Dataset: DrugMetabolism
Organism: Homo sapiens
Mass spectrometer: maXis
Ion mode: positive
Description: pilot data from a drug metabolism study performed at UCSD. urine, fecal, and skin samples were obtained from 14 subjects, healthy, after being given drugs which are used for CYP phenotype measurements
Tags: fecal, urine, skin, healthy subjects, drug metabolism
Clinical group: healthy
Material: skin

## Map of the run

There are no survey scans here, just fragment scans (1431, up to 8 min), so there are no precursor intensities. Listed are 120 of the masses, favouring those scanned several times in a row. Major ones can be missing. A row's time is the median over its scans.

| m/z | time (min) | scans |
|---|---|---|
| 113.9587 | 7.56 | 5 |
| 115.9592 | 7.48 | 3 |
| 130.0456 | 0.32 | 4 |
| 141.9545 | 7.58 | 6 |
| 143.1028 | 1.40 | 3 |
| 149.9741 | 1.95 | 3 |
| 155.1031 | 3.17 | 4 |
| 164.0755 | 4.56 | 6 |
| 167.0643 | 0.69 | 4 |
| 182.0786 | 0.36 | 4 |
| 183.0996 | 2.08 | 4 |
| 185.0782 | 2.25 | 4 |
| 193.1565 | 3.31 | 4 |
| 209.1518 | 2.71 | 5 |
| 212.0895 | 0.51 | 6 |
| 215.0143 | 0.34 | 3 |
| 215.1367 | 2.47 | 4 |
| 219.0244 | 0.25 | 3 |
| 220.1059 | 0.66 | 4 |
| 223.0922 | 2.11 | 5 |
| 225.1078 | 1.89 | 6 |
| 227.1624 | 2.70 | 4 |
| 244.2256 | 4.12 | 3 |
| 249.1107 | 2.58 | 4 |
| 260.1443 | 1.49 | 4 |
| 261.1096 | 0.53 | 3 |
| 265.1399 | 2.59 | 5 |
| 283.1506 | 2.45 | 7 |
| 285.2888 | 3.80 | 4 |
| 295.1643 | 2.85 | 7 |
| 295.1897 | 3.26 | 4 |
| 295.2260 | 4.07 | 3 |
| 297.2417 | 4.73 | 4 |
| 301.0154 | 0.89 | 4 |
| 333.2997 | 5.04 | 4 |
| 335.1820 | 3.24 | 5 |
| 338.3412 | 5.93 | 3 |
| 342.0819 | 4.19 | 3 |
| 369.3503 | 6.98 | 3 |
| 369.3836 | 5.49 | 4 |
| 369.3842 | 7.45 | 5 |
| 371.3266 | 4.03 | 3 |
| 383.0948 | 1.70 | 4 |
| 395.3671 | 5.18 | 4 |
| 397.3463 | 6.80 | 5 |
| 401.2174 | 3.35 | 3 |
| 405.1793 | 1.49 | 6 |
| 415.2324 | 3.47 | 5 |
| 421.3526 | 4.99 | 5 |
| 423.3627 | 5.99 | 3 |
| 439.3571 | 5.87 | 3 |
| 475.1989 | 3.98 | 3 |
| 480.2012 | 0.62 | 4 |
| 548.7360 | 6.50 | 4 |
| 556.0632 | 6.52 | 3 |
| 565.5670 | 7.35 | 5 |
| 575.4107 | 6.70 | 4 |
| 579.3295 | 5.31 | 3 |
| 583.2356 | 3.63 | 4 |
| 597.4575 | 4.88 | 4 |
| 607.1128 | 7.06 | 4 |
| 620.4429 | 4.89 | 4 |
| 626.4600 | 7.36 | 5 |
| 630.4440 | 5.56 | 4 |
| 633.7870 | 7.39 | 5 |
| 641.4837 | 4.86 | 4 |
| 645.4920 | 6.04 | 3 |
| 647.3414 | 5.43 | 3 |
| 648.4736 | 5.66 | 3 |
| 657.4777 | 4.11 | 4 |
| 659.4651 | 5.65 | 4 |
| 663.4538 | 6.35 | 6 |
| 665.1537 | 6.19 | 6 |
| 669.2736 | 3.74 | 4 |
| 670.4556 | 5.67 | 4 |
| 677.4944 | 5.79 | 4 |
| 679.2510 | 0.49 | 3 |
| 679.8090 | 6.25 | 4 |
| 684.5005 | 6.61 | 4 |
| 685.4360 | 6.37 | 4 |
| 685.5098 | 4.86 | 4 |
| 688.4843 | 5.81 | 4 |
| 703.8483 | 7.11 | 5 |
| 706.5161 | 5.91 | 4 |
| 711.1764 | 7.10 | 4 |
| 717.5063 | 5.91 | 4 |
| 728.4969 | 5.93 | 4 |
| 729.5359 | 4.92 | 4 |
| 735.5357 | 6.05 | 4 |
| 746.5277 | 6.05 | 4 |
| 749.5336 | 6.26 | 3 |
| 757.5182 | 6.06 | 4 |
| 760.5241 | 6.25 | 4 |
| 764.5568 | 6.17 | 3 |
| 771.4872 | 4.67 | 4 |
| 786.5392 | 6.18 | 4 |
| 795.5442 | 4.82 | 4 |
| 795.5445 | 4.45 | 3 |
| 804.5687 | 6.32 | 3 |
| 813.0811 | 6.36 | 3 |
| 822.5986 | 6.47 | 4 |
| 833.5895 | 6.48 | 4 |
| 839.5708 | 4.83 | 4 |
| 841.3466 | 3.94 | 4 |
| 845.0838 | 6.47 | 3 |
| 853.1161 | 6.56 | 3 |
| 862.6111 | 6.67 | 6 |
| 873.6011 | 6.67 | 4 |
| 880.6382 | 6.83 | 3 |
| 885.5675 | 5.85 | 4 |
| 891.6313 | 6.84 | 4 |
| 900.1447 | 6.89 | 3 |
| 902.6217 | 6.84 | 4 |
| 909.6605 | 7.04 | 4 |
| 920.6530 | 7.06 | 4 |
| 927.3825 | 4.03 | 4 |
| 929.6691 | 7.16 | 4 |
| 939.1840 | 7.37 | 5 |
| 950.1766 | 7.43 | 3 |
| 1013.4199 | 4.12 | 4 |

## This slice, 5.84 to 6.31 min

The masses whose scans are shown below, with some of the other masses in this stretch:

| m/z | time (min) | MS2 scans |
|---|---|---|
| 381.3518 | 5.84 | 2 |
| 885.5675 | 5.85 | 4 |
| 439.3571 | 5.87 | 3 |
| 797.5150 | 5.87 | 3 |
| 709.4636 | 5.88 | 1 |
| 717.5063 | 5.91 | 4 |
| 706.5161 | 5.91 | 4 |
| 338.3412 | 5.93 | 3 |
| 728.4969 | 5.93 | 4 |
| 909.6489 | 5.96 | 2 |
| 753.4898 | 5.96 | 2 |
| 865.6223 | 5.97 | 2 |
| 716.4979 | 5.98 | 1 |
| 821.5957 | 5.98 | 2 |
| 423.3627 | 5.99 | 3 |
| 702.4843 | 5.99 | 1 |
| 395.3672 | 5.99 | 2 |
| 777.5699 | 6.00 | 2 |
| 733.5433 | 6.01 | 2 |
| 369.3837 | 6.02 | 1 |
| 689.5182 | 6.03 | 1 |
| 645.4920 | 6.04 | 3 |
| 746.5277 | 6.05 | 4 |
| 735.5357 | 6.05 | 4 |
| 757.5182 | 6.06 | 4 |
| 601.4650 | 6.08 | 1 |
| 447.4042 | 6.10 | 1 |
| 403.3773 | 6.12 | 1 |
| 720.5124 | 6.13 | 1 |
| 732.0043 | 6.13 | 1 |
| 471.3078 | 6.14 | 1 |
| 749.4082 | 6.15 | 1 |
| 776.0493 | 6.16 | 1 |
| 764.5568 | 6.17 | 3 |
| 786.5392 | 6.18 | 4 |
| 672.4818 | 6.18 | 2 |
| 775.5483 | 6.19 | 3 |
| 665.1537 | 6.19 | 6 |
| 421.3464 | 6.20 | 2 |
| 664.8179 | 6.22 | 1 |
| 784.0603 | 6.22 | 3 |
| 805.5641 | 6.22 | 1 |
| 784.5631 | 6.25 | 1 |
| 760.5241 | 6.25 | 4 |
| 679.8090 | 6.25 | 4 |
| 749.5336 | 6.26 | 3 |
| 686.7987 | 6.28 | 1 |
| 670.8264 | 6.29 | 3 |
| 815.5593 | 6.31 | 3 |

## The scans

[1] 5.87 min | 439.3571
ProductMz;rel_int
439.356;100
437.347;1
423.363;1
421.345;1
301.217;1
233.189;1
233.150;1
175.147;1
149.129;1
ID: Tentatively Olean-12-ene-3,11-dione, CC1(C)CCC2(C)CCC3(C)C(=CC(=O)C4C5(C)CCC(=O)C(C)(C)C5CCC43C)C2C1 (C30H46O2, [M+H]+). Class: Prenol lipids.
Peaks:
175.147: C13H19+
233.150: C15H21O2+
233.189: C16H25O+
301.217: C20H29O2+
421.345: C30H45O+ (loss of H2O)
439.356: C30H47O2+ (precursor)
Chance of each structure for C30H46O2 [M+H]+:
Olean-12-ene-3,11-dione, CC1(C)CCC2(C)CCC3(C)C(=CC(=O)C4C5(C)CCC(=O)C(C)(C)C5CCC43C)C2C1 52%
CC1CCC2(C)CCC3(C)C(=CC(=O)C4C5(C)CCC(=O)C(C)(C)C5CCC43C)C2C1C 7%
not listed 41%

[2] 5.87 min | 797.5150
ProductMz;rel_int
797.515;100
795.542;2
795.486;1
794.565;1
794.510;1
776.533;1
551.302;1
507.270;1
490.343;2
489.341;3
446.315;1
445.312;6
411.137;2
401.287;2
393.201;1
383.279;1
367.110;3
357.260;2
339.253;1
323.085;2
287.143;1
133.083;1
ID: Best ion formula, uncertain: C45H75NaO8P+. This ion alone may not settle the call.

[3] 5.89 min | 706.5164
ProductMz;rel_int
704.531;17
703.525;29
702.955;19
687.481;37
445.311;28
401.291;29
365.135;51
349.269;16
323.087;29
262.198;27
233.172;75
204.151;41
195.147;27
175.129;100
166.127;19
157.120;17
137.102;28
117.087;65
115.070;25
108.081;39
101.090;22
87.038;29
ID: Best ion formula, uncertain: C41H73NO6P+. This ion alone may not settle the call.

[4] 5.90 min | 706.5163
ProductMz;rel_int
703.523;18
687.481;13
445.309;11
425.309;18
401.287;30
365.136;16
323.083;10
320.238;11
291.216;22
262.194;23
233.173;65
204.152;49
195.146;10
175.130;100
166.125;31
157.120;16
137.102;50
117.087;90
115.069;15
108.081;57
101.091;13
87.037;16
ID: Best ion formula, uncertain: C41H73NO6P+. This ion alone may not settle the call. Some main peaks are unassigned, so the spectrum may be mixed.

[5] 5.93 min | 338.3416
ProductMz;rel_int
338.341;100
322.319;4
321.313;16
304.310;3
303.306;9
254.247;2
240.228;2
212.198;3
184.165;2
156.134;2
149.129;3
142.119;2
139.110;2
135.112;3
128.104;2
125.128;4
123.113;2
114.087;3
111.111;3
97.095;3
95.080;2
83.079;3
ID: The ion is C22H44NO+. This scan alone may not settle the call.

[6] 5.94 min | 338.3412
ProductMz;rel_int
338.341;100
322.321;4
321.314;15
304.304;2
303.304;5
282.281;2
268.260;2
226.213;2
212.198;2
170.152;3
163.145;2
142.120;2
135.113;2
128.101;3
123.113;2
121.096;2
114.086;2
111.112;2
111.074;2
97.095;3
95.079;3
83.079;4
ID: A weak lead: FA 22:1 amide, C22H43NO, [M+H]+.

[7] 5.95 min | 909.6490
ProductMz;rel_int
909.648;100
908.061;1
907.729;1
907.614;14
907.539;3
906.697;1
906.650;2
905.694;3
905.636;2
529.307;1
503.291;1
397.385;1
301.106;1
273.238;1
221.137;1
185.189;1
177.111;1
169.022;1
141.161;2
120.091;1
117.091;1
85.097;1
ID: Best ion formula, uncertain: C46H94NaO15+. This ion alone may not settle the call.

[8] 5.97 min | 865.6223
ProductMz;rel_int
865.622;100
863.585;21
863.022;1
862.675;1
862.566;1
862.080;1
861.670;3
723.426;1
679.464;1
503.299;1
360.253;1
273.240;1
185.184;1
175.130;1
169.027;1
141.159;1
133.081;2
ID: Best ion formula, uncertain: C44H90NaO14+. This ion alone may not settle the call.

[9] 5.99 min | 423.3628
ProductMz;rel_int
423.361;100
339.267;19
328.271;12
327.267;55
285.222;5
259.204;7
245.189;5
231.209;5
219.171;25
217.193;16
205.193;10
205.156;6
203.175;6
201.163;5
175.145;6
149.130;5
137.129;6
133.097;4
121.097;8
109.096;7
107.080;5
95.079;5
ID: Likely formula C30H46O ([M+H]+, ion C30H47O+).
Peaks:
201.163: C15H21+
205.156: C14H21O+
205.193: C15H25+
217.193: C16H25+
219.171: C15H23O+
231.209: C17H27+
245.189: C17H25O+
259.204: C18H27O+
285.222: C20H29O+
327.267: C23H35O+ (loss of C7H12)
339.267: C24H35O+ (loss of C6H12)
423.361: C30H47O+ (precursor)

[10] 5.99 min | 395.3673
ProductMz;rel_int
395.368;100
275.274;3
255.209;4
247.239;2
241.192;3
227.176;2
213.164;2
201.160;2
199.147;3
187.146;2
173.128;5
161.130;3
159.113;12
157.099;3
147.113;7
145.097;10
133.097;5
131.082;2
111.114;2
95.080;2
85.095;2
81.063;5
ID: Best ion formula, uncertain: C29H47+.

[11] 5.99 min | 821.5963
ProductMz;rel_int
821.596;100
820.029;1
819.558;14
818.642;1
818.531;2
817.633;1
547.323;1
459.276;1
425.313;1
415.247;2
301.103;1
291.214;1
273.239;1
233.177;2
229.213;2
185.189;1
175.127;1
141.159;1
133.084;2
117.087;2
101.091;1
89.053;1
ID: The ion is C42H86NaO13+. This ion alone may not settle the call.

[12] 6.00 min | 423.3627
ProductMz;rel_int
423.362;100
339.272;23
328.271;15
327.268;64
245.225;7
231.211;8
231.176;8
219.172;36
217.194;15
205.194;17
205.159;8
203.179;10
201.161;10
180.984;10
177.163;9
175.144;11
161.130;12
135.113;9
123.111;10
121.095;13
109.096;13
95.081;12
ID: Likely formula C30H46O ([M+H]+, ion C30H47O+).
Peaks:
161.130: C12H17+
177.163: C13H21+
201.161: C15H21+
203.179: C15H23+
205.159: C14H21O+
205.194: C15H25+
217.194: C16H25+
219.172: C15H23O+
231.211: C17H27+
245.225: C18H29+
327.268: C23H35O+ (loss of C7H12)
423.362: C30H47O+ (precursor)

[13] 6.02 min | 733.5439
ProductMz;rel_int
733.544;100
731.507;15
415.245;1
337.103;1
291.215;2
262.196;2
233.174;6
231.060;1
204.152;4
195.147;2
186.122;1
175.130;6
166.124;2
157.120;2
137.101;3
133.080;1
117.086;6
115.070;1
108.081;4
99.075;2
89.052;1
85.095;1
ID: The ion is C38H78NaO11+. This ion alone may not settle the call.

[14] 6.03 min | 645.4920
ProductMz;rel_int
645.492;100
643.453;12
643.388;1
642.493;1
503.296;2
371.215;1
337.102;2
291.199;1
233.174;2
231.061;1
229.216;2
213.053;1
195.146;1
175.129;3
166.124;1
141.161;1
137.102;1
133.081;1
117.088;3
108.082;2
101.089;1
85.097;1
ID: Best ion formula, uncertain: C34H70NaO9+. This ion alone may not settle the call.

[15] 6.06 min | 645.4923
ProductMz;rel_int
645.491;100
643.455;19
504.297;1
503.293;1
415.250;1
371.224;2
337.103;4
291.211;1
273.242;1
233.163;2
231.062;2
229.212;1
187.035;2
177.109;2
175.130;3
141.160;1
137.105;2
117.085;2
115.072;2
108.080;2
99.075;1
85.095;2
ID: The ion is C34H70NaO9+. This ion alone may not settle the call.

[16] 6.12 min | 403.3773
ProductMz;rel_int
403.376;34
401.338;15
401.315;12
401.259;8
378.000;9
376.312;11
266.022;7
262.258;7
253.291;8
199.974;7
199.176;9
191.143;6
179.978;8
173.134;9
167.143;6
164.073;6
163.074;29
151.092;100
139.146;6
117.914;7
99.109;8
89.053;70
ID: Best ion formula, uncertain: C24H51O4+. Some main peaks are unassigned, so the spectrum may be mixed.

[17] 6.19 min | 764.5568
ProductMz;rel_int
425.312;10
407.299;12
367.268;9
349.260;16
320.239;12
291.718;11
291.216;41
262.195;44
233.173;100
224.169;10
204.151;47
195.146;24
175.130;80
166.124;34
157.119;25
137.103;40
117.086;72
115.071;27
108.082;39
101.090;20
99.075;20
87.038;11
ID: A weak lead: HexCer 36:2;O3, C42H79NO9, [M+Na]+. This ion alone may not settle the call.
Peaks:
108.082: C7H10N+
166.124: C10H16NO+
175.130: C9H19O3+
233.173: C12H25O4+
291.216: C15H31O5+
367.268: C18H39O7+
407.299: C21H43O7+

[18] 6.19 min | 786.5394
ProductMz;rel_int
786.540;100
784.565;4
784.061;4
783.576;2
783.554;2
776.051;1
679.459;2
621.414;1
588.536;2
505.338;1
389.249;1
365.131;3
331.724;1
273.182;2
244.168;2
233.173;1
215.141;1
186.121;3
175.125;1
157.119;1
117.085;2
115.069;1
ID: Comes out with scan 17, and together they fit one molecule, C42H79NO9, as [M+Na]+ there and [M+2Na-H]+ here. Without that clue: Best ion formula, uncertain: C46H77NO7P+. This ion alone may not settle the call.

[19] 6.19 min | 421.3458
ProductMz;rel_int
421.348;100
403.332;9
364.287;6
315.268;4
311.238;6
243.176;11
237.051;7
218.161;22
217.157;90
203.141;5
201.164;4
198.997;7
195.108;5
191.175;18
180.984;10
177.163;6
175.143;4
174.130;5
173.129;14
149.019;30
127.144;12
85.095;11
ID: Best ion formula, uncertain: C30H45O+.

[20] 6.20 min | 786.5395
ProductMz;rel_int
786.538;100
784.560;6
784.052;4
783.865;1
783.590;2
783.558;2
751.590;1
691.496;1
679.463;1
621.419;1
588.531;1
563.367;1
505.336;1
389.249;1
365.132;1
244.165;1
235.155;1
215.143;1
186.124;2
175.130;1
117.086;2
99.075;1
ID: Elutes with scan 17, and the two masses fit one molecule, C42H79NO9, as [M+Na]+ there and [M+2Na-H]+ here. Without that clue: Best ion formula, uncertain: C46H77NO7P+. This ion alone may not settle the call.

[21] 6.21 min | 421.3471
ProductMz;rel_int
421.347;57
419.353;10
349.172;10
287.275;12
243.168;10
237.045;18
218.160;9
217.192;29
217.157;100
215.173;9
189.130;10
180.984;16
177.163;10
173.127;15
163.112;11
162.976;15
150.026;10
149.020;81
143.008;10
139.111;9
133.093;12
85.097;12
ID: Best ion formula, uncertain: C30H45O+. This scan alone may not settle the call. Some main peaks are unassigned, so the spectrum may be mixed.

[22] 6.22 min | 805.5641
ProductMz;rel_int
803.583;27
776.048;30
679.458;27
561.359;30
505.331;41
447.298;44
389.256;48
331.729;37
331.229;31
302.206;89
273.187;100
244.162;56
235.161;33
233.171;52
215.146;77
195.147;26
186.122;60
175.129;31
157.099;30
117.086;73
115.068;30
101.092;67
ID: Best ion formula, uncertain: C46H79NO8P+. The selected precursor is its M+1 isotope peak.

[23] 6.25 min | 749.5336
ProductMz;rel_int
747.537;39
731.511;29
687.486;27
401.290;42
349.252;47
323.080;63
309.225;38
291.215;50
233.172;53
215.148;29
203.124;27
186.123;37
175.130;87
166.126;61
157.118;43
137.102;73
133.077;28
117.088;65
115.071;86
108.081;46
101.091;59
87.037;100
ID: Small ions: 108.081 C7H10N+.

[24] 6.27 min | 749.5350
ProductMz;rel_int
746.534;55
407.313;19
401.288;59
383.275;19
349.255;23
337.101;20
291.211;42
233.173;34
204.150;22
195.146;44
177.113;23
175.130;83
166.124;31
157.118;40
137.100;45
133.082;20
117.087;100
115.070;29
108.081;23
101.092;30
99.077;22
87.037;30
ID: Small ions: 108.081 C7H10N+.

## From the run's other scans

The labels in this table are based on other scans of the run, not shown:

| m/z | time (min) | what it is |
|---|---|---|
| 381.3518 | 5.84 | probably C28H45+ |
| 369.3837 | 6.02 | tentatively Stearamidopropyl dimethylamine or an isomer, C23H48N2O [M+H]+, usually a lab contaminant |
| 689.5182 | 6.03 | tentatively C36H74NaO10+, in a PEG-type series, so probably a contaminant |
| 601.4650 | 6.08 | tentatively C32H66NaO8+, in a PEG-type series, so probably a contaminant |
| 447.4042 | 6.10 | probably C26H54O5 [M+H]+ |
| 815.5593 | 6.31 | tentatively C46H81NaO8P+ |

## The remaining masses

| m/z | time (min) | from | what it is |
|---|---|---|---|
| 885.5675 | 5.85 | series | probably a PEG-type polymer or detergent, in a series 44.026 Da apart in neutral mass |
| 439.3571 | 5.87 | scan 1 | tentatively Olean-12-ene-3,11-dione, C30H46O2 [M+H]+ |
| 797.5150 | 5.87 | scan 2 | tentatively C45H75NaO8P+, in a PEG-type series, so probably a contaminant |
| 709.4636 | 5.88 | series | probably a PEG-type polymer or detergent, in a series 44.026 Da apart in neutral mass |
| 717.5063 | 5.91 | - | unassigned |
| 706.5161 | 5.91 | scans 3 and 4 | tentatively C41H73NO6P+ |
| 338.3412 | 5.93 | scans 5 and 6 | tentatively FA 22:1 amide, C22H43NO [M+H]+, usually a lab contaminant |
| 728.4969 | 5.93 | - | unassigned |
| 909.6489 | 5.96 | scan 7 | tentatively C46H94NaO15+, in a PEG-type series, so probably a contaminant |
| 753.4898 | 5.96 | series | probably a PEG-type polymer or detergent, in a series 44.026 Da apart in neutral mass |
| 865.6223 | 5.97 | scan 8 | tentatively C44H90NaO14+, in a PEG-type series, so probably a contaminant |
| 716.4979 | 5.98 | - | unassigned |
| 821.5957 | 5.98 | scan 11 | probably C42H86NaO13+, in a PEG-type series, so probably a contaminant |
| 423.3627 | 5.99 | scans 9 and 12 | probably C30H46O [M+H]+ |
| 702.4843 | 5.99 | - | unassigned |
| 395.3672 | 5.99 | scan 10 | tentatively C29H47+ |
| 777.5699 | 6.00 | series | probably a PEG-type polymer or detergent, in a series 44.026 Da apart in neutral mass |
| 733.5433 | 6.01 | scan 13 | probably C38H78NaO11+, in a PEG-type series, so probably a contaminant |
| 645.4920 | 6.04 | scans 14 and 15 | tentatively C34H70NaO9+, in a PEG-type series, so probably a contaminant |
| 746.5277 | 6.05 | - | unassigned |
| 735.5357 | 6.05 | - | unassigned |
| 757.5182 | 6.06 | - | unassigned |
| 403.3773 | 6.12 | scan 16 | tentatively C24H51O4+ (the spectrum may be mixed) |
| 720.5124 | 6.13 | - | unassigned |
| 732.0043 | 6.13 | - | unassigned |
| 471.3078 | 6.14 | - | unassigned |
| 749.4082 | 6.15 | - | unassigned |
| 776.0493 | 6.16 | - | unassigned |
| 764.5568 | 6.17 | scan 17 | tentatively HexCer 36:2;O3, C42H79NO9 [M+Na]+ |
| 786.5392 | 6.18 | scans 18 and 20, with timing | tentatively C46H77NO7P+, though it may just be [M+2Na-H]+ of the molecule that gives 764.5568 (tentatively HexCer 36:2;O3) |
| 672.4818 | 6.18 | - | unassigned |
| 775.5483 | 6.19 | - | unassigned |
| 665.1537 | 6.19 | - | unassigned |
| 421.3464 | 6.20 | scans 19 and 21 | tentatively C30H45O+ |
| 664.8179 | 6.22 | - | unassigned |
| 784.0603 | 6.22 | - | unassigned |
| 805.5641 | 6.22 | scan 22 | perhaps an isotope peak of C46H79NO8P+ |
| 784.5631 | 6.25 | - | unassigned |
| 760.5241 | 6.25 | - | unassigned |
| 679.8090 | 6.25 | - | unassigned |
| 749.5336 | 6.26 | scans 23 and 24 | unassigned |
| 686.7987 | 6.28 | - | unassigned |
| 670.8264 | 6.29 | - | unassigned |